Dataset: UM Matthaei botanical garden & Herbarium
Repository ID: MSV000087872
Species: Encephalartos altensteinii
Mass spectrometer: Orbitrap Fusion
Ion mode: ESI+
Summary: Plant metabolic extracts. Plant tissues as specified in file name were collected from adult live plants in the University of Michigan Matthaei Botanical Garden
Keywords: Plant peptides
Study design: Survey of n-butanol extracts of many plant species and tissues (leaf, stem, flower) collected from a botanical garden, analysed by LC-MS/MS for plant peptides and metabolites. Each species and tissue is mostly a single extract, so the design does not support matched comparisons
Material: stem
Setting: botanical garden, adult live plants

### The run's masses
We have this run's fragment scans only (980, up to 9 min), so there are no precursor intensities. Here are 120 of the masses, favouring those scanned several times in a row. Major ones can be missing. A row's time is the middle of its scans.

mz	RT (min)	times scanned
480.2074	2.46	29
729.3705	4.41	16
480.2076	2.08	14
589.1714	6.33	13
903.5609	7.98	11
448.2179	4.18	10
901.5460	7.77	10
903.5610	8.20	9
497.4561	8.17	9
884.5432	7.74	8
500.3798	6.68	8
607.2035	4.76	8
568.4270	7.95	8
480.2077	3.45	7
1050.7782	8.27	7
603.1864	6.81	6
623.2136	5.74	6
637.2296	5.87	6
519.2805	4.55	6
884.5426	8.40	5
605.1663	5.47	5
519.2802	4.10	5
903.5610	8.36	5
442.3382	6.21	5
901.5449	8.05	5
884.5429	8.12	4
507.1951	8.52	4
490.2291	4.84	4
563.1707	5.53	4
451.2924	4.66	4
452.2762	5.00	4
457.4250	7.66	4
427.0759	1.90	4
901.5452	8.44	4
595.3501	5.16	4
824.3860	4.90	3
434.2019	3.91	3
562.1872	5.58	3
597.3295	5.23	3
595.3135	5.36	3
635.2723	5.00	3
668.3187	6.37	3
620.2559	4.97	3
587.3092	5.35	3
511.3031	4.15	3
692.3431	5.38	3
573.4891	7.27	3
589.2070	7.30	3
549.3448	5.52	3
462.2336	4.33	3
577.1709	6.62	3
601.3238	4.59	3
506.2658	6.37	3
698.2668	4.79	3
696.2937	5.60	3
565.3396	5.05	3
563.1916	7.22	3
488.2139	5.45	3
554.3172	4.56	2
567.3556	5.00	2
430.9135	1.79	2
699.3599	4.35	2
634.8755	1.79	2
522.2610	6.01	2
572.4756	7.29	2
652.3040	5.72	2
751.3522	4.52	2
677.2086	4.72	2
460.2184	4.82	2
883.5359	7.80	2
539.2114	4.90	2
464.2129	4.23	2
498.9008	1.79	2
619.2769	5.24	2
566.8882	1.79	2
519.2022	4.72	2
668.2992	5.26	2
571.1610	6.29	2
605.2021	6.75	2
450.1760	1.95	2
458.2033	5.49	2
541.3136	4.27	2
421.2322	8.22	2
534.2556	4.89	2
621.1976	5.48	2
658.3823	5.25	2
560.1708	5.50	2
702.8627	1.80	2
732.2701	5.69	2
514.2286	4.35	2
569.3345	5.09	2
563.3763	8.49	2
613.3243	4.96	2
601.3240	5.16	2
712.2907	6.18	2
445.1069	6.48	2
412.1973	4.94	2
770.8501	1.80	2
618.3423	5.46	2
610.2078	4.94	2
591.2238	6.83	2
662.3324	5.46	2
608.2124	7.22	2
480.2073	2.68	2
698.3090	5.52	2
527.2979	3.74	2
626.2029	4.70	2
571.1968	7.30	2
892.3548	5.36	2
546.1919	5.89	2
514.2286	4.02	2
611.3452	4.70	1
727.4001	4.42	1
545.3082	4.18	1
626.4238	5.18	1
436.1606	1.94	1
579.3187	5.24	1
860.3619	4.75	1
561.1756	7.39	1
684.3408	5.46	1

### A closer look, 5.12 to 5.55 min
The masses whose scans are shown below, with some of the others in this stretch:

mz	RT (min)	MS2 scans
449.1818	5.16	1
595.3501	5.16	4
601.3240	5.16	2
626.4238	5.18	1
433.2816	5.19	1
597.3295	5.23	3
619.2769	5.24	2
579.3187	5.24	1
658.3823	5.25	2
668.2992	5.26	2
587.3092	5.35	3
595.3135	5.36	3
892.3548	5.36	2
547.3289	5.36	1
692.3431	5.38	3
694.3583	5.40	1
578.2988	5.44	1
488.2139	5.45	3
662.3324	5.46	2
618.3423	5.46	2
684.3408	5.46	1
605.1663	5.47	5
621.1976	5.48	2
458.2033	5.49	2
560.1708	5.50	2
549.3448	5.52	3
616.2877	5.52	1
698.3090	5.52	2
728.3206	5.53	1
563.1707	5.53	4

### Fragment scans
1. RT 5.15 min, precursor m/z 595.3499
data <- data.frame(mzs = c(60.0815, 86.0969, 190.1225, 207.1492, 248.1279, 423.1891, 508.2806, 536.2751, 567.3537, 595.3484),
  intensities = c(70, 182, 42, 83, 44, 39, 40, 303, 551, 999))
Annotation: Tentative composition C33H47N4O6+. Confidence 0.51.
Assigned peaks:
595.3484: precursor
567.3537: C32H47N4O5+
536.2751: C30H38N3O6+
508.2806: C29H38N3O5+
248.1279: C14H18NO3+
207.1492: C12H19N2O+
190.1225: C12H16NO+
86.0969: C5H12N+
60.0815: C3H10N+

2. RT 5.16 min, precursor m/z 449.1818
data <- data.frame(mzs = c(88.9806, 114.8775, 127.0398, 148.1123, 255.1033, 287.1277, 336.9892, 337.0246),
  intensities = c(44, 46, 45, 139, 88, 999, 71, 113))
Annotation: The ion is C24H25N4O5+. This scan alone may not settle the call. Confidence 0.95.
Assigned peaks:
287.1277: C17H19O4+
148.1123: C10H14N+
127.0398: C6H7O3+

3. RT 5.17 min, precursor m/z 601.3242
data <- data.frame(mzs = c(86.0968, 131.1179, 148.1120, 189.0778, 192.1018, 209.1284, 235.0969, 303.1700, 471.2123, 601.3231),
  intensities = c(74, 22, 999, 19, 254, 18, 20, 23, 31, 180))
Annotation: By mass alone: 148.1120 C10H14N+, 86.0968 C5H12N+.

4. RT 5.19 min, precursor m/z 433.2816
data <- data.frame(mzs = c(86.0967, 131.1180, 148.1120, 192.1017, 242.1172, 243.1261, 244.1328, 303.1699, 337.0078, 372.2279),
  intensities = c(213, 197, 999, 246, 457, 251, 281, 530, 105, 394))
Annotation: By mass alone: 148.1120 C10H14N+, 131.1180 C6H15N2O+, 86.0967 C5H12N+.

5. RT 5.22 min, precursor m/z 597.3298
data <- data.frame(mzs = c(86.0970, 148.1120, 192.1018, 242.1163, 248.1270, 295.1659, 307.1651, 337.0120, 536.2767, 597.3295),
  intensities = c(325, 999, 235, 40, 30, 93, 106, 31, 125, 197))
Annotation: Ion C32H45N4O7+, likely [M+H]+ of C32H44N4O7; structure open. Confidence 0.95. Class: Carboxylic acids and derivatives.
Assigned peaks:
597.3295: precursor
536.2767: C30H38N3O6+
307.1651: C16H23N2O4+
295.1659: C15H23N2O4+
192.1018: C11H14NO2+
148.1120: C10H14N+
86.0970: C5H12N+

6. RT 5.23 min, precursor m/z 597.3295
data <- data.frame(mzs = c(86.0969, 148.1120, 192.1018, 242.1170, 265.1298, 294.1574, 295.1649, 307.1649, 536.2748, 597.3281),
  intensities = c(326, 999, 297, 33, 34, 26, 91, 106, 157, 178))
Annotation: Ion C32H45N4O7+, likely [M+H]+ of C32H44N4O7; structure open. Confidence 0.95. Class: Carboxylic acids and derivatives.
Assigned peaks:
597.3281: precursor
536.2748: C30H38N3O6+
307.1649: C16H23N2O4+
295.1649: C15H23N2O4+
192.1018: C11H14NO2+
148.1120: C10H14N+
86.0969: C5H12N+

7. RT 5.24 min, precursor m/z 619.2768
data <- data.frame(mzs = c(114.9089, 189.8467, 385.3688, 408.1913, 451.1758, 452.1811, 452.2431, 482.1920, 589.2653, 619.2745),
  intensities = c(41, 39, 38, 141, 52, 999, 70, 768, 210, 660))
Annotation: Ion C33H39N4O8+, likely [M+H]+ of C33H38N4O8; structure open. Confidence 0.75.
Assigned peaks:
619.2745: precursor
589.2653: C32H37N4O7+
482.1920: C25H28N3O7+
452.2431: C27H34NO5+
452.1811: C24H26N3O6+
451.1758: C26H27O7+
408.1913: C23H26N3O4+

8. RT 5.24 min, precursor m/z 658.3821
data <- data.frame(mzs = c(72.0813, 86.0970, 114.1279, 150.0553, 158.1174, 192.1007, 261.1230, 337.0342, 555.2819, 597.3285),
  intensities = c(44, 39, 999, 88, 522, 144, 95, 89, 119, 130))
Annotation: Tentative composition C33H56NO12+. Another ion of the same compound would help confirm this. Confidence 0.54.
Assigned peaks:
597.3285: C31H49O11+
555.2819: C28H43O11+
158.1174: C8H16NO2+
150.0553: C8H8NO2+

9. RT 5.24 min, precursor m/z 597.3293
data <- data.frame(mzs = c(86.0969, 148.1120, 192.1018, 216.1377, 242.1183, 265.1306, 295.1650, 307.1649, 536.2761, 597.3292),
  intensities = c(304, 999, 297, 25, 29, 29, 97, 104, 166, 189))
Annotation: Ion C32H45N4O7+, likely [M+H]+ of C32H44N4O7; structure open. Confidence 0.95. Class: Carboxylic acids and derivatives.
Assigned peaks:
597.3292: precursor
536.2761: C30H38N3O6+
307.1649: C16H23N2O4+
295.1650: C15H23N2O4+
192.1018: C11H14NO2+
148.1120: C10H14N+
86.0969: C5H12N+

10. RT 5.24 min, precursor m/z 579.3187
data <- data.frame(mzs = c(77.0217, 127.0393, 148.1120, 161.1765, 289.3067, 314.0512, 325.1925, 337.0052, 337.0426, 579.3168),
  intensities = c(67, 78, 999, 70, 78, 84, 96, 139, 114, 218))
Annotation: Tentative composition C32H43N4O6+. Another ion of the same compound would help confirm this. Confidence 0.87.
Assigned peaks:
579.3168: precursor
325.1925: C20H25N2O2+
161.1765: C7H21N4+
148.1120: C10H14N+
127.0393: C6H7O3+

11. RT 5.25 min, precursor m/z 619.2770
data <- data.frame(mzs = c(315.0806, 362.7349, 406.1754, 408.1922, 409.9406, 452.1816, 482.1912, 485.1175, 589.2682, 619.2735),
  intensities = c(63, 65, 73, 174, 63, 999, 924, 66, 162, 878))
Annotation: Ion C33H39N4O8+, likely [M+H]+ of C33H38N4O8; structure open. Confidence 0.74.
Assigned peaks:
619.2735: precursor
589.2682: C32H37N4O7+
482.1912: C25H28N3O7+
452.1816: C24H26N3O6+
408.1922: C23H26N3O4+
406.1754: C23H24N3O4+

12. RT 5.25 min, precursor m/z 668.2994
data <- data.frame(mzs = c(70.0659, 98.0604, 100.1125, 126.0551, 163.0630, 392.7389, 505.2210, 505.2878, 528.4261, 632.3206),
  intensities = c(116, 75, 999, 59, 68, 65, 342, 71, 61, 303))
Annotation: By mass alone: 126.0551 C6H8NO2+, 100.1125 C6H14N+, 98.0604 C5H8NO+, 70.0659 C4H8N+.

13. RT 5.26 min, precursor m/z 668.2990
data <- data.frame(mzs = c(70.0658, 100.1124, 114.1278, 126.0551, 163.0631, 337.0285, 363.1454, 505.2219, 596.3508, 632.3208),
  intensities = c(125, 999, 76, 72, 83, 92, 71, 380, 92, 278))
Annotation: Precursor loses HCl to 632.3208. By mass alone: 126.0551 C6H8NO2+, 114.1278 C7H16N+, 100.1124 C6H14N+, 70.0658 C4H8N+.

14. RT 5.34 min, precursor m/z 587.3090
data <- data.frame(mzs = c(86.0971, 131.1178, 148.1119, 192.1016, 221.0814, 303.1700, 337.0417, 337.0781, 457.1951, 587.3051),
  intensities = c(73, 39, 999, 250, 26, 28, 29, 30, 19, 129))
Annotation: Tentative composition C29H47O12+. This scan alone may not settle the call. Some main peaks are unassigned, so the spectrum may be mixed.

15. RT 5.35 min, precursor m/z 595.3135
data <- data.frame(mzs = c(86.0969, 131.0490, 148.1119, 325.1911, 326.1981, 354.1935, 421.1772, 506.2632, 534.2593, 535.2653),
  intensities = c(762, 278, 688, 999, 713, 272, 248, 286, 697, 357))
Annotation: By mass alone: 148.1119 C10H14N+, 86.0969 C5H12N+.

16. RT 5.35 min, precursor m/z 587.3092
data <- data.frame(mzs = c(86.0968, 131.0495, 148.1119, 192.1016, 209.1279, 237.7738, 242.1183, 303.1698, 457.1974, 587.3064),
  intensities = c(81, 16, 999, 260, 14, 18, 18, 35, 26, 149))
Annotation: Tentative composition C29H47O12+. This scan alone may not settle the call. Some main peaks are unassigned, so the spectrum may be mixed.

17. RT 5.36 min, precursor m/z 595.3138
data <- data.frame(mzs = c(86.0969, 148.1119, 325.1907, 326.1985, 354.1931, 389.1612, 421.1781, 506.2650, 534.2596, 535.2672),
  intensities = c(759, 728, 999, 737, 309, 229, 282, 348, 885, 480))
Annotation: By mass alone: 148.1119 C10H14N+, 86.0969 C5H12N+.

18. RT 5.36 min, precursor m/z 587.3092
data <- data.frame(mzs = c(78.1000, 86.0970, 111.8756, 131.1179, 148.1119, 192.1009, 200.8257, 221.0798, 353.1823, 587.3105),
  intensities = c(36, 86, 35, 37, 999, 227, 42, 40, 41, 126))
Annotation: Tentative composition C29H47O12+. This scan alone may not settle the call. Some main peaks are unassigned, so the spectrum may be mixed.

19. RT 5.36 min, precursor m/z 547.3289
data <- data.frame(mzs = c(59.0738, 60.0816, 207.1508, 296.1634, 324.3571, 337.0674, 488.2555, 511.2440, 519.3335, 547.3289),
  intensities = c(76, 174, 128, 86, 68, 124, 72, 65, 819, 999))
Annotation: Precursor loses CO to 519.3335. By mass alone: 60.0816 C3H10N+.

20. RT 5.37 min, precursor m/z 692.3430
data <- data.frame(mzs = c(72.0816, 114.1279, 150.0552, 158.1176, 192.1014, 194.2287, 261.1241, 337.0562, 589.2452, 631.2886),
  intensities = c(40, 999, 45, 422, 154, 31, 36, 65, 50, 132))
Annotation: Ranked ion formulas (unconfirmed): C39H50NO10+ 0.47; C34H55NNaO10S+ 0.10. By mass alone: 114.1279 C7H16N+.

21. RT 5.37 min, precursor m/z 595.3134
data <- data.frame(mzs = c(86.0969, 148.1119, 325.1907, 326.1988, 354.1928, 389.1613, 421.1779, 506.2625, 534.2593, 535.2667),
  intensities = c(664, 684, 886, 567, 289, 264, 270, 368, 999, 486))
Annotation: By mass alone: 148.1119 C10H14N+, 86.0969 C5H12N+.

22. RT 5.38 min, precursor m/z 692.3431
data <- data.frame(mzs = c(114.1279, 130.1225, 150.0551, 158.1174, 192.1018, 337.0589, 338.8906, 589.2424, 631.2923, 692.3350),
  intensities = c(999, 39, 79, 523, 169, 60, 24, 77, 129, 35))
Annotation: Ranked ion formulas (unconfirmed): C39H50NO10+ 0.41. By mass alone: 114.1279 C7H16N+.

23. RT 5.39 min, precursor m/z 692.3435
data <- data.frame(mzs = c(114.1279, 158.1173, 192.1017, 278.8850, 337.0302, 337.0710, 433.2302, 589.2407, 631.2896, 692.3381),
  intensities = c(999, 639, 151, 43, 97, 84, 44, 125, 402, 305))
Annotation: Ranked ion formulas (unconfirmed): C39H50NO10+ 0.41. By mass alone: 114.1279 C7H16N+.

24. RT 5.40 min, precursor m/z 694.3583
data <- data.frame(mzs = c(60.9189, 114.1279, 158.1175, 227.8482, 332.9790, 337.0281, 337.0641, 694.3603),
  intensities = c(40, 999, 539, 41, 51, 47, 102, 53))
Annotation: Ranked ion formulas (unconfirmed): C39H52NO10+ 0.32. By mass alone: 114.1279 C7H16N+.

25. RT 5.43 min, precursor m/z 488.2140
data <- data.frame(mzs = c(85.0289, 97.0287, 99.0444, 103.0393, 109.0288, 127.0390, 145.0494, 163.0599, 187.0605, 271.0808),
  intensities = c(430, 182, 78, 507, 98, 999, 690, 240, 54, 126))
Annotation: Level 3: related to the [M+NH4]+ ion of 2-(hydroxymethyl)-6-[[3,4,5-trihydroxy-6-(4-prop-2-enylphenoxy)oxan-2-yl]methoxy]oxane-3,4,5-triol, C=CCc1ccc(OC2OC(COC3OC(CO)C(O)C(O)C3O)C(O)C(O)C2O)cc1, with +C (+12.0000 Da). Formula C22H30O11, [M+NH4]+. Treat the relationship as a lead only.
Assigned peaks:
271.0808: C12H15O7+
163.0599: C6H11O5+
145.0494: C6H9O4+
127.0390: C6H7O3+
109.0288: C6H5O2+
103.0393: C4H7O3+
99.0444: C5H7O2+
97.0287: C5H5O2+
85.0289: C4H5O2+

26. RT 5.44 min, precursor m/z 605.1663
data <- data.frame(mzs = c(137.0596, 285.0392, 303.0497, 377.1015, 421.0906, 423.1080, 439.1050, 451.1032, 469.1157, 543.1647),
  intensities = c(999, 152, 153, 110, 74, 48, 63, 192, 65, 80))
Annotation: Ion C32H29O12+, likely [M+H]+ of C32H28O12; structure open. This scan alone may not settle the call. Confidence 0.70.
Assigned peaks:
543.1647: C31H27O9+
469.1157: C24H21O10+
451.1032: C24H19O9+
439.1050: C23H19O9+
423.1080: C23H19O8+
421.0906: C23H17O8+
377.1015: C22H17O6+
303.0497: C15H11O7+
285.0392: C15H9O6+
137.0596: C8H9O2+

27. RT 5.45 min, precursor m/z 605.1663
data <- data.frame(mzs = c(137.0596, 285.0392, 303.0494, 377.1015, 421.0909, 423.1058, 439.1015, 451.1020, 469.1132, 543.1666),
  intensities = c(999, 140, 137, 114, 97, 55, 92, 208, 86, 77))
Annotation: Ion C32H29O12+, likely [M+H]+ of C32H28O12; structure open. This scan alone may not settle the call. Confidence 0.73.
Assigned peaks:
543.1666: C31H27O9+
469.1132: C24H21O10+
451.1020: C24H19O9+
439.1015: C23H19O9+
423.1058: C23H19O8+
421.0909: C23H17O8+
377.1015: C22H17O6+
303.0494: C15H11O7+
285.0392: C15H9O6+
137.0596: C8H9O2+

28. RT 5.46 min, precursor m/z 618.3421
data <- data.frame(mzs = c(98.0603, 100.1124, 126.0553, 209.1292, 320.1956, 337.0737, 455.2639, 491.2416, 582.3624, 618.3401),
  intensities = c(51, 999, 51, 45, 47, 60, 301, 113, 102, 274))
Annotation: By mass alone: 126.0553 C6H8NO2+, 100.1124 C6H14N+, 98.0603 C5H8NO+.

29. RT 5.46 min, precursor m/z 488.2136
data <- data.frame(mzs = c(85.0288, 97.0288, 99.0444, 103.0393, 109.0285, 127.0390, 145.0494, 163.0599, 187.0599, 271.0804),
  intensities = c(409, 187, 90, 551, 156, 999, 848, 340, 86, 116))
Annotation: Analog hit: 2-(hydroxymethyl)-6-[[3,4,5-trihydroxy-6-(4-prop-2-enylphenoxy)oxan-2-yl]methoxy]oxane-3,4,5-triol | C=CCc1ccc(OC2OC(COC3OC(CO)C(O)C(O)C3O)C(O)C(O)C2O)cc1 | [M+NH4]+ | delta +12.0000 | +C. So [M+NH4]+ of C22H30O11. The link is tentative.
Assigned peaks:
271.0804: C12H15O7+
163.0599: C6H11O5+
145.0494: C6H9O4+
127.0390: C6H7O3+
109.0285: C6H5O2+
103.0393: C4H7O3+
99.0444: C5H7O2+
97.0288: C5H5O2+
85.0288: C4H5O2+

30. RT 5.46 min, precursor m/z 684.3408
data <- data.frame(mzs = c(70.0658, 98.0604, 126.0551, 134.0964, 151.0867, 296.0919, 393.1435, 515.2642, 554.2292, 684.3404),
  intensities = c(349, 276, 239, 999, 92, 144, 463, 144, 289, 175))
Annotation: Tentative composition C38H46N5O7+. Confidence 0.70.
Assigned peaks:
684.3404: precursor
554.2292: C32H32N3O6+
515.2642: C30H35N4O4+
151.0867: C8H11N2O+
134.0964: C9H12N+
126.0551: C6H8NO2+
98.0604: C5H8NO+
70.0658: C4H8N+

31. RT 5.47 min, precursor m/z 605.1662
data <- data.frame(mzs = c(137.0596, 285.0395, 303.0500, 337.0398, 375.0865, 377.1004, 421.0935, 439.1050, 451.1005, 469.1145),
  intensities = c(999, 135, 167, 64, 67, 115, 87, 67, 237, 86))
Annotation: Ion C32H29O12+, likely [M+H]+ of C32H28O12; structure open. This scan alone may not settle the call. Confidence 0.73.
Assigned peaks:
469.1145: C24H21O10+
451.1005: C24H19O9+
439.1050: C23H19O9+
421.0935: C23H17O8+
377.1004: C22H17O6+
375.0865: C22H15O6+
337.0398: C11H13O12+
303.0500: C15H11O7+
285.0395: C15H9O6+
137.0596: C8H9O2+

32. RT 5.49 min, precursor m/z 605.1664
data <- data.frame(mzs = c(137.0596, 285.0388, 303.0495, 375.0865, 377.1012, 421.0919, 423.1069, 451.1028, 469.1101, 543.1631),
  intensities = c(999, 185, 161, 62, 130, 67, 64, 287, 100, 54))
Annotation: Ion C32H29O12+, likely [M+H]+ of C32H28O12; structure open. This scan alone may not settle the call. Confidence 0.76.
Assigned peaks:
543.1631: C31H27O9+
451.1028: C24H19O9+
423.1069: C23H19O8+
421.0919: C23H17O8+
377.1012: C22H17O6+
375.0865: C22H15O6+
303.0495: C15H11O7+
285.0388: C15H9O6+
137.0596: C8H9O2+

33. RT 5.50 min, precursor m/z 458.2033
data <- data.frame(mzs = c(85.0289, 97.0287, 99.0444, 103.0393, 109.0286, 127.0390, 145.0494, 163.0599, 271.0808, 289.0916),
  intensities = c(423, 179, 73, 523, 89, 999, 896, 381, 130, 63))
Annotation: The ion is C21H32NO10+. Confidence 1.00.
Assigned peaks:
289.0916: C12H17O8+
271.0808: C12H15O7+
163.0599: C6H11O5+
145.0494: C6H9O4+
127.0390: C6H7O3+
109.0286: C6H5O2+
103.0393: C4H7O3+
99.0444: C5H7O2+
97.0287: C5H5O2+
85.0289: C4H5O2+

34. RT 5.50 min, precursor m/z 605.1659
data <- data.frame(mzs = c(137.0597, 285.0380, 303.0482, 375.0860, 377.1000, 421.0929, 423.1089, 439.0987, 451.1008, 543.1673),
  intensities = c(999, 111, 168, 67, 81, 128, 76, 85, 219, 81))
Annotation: Ion C32H29O12+, likely [M+H]+ of C32H28O12; structure open. This scan alone may not settle the call. Confidence 0.78.
Assigned peaks:
543.1673: C31H27O9+
451.1008: C24H19O9+
423.1089: C23H19O8+
421.0929: C23H17O8+
375.0860: C22H15O6+
137.0597: C8H9O2+

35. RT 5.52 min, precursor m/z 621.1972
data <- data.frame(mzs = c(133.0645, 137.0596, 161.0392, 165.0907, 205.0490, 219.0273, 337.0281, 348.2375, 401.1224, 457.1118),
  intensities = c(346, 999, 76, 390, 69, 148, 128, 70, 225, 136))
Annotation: Ranked ion formulas (unconfirmed): C28H38NaO12S+ 0.17.

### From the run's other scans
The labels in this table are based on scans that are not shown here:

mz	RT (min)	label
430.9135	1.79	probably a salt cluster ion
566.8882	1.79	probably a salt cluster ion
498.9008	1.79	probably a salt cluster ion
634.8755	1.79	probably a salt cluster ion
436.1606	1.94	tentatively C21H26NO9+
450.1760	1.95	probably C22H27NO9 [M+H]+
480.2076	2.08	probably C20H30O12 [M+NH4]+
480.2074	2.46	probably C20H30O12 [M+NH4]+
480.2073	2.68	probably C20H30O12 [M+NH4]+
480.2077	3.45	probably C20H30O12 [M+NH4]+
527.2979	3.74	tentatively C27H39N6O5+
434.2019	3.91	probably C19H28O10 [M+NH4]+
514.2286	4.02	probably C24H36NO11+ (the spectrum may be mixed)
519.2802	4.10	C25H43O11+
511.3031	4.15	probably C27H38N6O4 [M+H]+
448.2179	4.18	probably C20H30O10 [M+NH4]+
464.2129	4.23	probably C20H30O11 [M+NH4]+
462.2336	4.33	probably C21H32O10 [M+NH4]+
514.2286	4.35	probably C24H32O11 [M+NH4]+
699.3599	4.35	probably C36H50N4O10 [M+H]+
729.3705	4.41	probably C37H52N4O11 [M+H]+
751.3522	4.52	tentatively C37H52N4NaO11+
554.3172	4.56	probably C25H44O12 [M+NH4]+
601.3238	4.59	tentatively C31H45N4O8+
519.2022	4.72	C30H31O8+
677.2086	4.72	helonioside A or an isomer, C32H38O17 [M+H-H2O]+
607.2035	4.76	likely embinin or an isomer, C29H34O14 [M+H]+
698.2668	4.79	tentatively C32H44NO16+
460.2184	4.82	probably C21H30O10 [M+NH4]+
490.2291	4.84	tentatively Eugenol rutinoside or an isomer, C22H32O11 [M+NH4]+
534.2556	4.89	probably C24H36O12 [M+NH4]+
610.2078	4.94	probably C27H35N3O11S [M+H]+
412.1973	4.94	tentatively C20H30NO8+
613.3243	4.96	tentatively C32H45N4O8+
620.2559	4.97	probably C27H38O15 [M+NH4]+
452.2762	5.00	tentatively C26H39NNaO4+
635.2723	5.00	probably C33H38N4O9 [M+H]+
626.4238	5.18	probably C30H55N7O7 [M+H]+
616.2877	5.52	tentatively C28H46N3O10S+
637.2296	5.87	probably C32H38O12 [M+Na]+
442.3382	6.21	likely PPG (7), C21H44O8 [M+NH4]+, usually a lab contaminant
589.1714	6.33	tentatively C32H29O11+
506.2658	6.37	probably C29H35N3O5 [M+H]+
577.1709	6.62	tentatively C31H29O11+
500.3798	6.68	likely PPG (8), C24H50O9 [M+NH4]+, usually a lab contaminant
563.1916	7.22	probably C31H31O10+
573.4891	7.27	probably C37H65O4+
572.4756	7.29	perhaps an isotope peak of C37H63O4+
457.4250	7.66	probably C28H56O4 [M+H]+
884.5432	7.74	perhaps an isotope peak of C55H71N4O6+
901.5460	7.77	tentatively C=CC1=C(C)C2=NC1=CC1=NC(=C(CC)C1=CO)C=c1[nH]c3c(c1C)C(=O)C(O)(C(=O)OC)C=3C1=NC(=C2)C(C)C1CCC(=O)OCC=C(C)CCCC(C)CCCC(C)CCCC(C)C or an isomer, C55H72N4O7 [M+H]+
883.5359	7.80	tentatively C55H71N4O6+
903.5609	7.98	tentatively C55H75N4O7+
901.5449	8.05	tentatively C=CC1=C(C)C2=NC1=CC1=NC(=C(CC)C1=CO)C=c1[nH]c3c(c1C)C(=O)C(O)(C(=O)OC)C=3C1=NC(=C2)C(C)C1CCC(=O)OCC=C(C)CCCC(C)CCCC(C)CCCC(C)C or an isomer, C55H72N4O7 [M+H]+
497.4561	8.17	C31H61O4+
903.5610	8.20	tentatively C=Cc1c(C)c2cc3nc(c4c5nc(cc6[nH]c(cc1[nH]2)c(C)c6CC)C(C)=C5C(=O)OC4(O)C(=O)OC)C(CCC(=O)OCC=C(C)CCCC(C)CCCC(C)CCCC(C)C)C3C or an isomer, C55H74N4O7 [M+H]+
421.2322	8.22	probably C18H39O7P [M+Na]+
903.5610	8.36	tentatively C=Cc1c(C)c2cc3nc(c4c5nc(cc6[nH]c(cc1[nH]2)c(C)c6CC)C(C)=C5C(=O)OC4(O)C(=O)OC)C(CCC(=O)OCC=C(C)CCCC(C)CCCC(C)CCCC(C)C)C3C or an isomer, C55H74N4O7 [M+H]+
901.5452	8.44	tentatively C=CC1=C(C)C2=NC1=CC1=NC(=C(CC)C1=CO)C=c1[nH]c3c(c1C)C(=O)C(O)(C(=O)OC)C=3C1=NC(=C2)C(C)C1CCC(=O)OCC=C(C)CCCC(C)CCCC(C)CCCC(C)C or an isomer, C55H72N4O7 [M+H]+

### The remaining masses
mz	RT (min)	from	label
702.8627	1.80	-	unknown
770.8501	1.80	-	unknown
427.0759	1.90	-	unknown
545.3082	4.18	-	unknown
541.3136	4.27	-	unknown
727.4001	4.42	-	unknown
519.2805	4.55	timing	probably [M+H-H2O]+ of the molecule that gives 554.3172 (C25H44O12)
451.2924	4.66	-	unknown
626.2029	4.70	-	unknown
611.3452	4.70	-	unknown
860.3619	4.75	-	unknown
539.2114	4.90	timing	probably [M+Na]+ of the molecule that gives 534.2556 (C24H36O12)
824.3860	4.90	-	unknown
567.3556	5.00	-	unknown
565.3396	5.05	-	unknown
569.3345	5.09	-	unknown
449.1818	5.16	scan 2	probably C24H25N4O5+
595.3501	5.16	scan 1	tentatively C33H47N4O6+
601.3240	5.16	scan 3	unknown
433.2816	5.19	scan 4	unknown
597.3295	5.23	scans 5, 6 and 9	probably C32H44N4O7 [M+H]+
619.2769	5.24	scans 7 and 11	probably C33H38N4O8 [M+H]+
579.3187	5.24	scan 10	tentatively C32H43N4O6+
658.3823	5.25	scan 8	tentatively C33H56NO12+
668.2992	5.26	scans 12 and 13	unknown
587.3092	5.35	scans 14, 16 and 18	tentatively C29H47O12+ (the spectrum may be mixed)
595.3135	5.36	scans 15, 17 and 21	unknown
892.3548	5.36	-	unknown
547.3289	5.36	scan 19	unknown
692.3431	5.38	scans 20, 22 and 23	unknown
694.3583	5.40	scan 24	unknown
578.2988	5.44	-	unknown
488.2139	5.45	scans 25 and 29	probably C22H30O11 [M+NH4]+
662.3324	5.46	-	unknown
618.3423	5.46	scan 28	unknown
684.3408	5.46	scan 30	tentatively C38H46N5O7+
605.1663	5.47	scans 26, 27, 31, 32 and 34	probably C32H28O12 [M+H]+
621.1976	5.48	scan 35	unknown
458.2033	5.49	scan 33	C21H32NO10+
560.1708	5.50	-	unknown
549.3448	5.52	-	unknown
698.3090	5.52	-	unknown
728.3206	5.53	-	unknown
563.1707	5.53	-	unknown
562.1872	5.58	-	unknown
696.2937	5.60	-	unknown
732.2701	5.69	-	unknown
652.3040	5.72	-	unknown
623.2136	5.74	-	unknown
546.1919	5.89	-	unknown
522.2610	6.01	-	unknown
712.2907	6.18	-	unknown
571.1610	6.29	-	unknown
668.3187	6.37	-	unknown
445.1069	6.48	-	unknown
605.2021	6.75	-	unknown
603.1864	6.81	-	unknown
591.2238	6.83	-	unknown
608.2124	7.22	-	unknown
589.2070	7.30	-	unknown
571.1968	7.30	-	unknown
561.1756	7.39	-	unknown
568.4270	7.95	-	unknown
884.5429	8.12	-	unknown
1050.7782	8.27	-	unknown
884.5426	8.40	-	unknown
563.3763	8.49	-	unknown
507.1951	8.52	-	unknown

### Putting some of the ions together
- At 4.56 min, 2 masses probably come from one molecule, C25H44O12: 554.3172 [M+NH4]+ and 519.2805 [M+H-H2O]+.
- At 4.89 min, 2 masses probably come from one molecule, C24H36O12: 534.2556 [M+NH4]+ and 539.2114 [M+Na]+.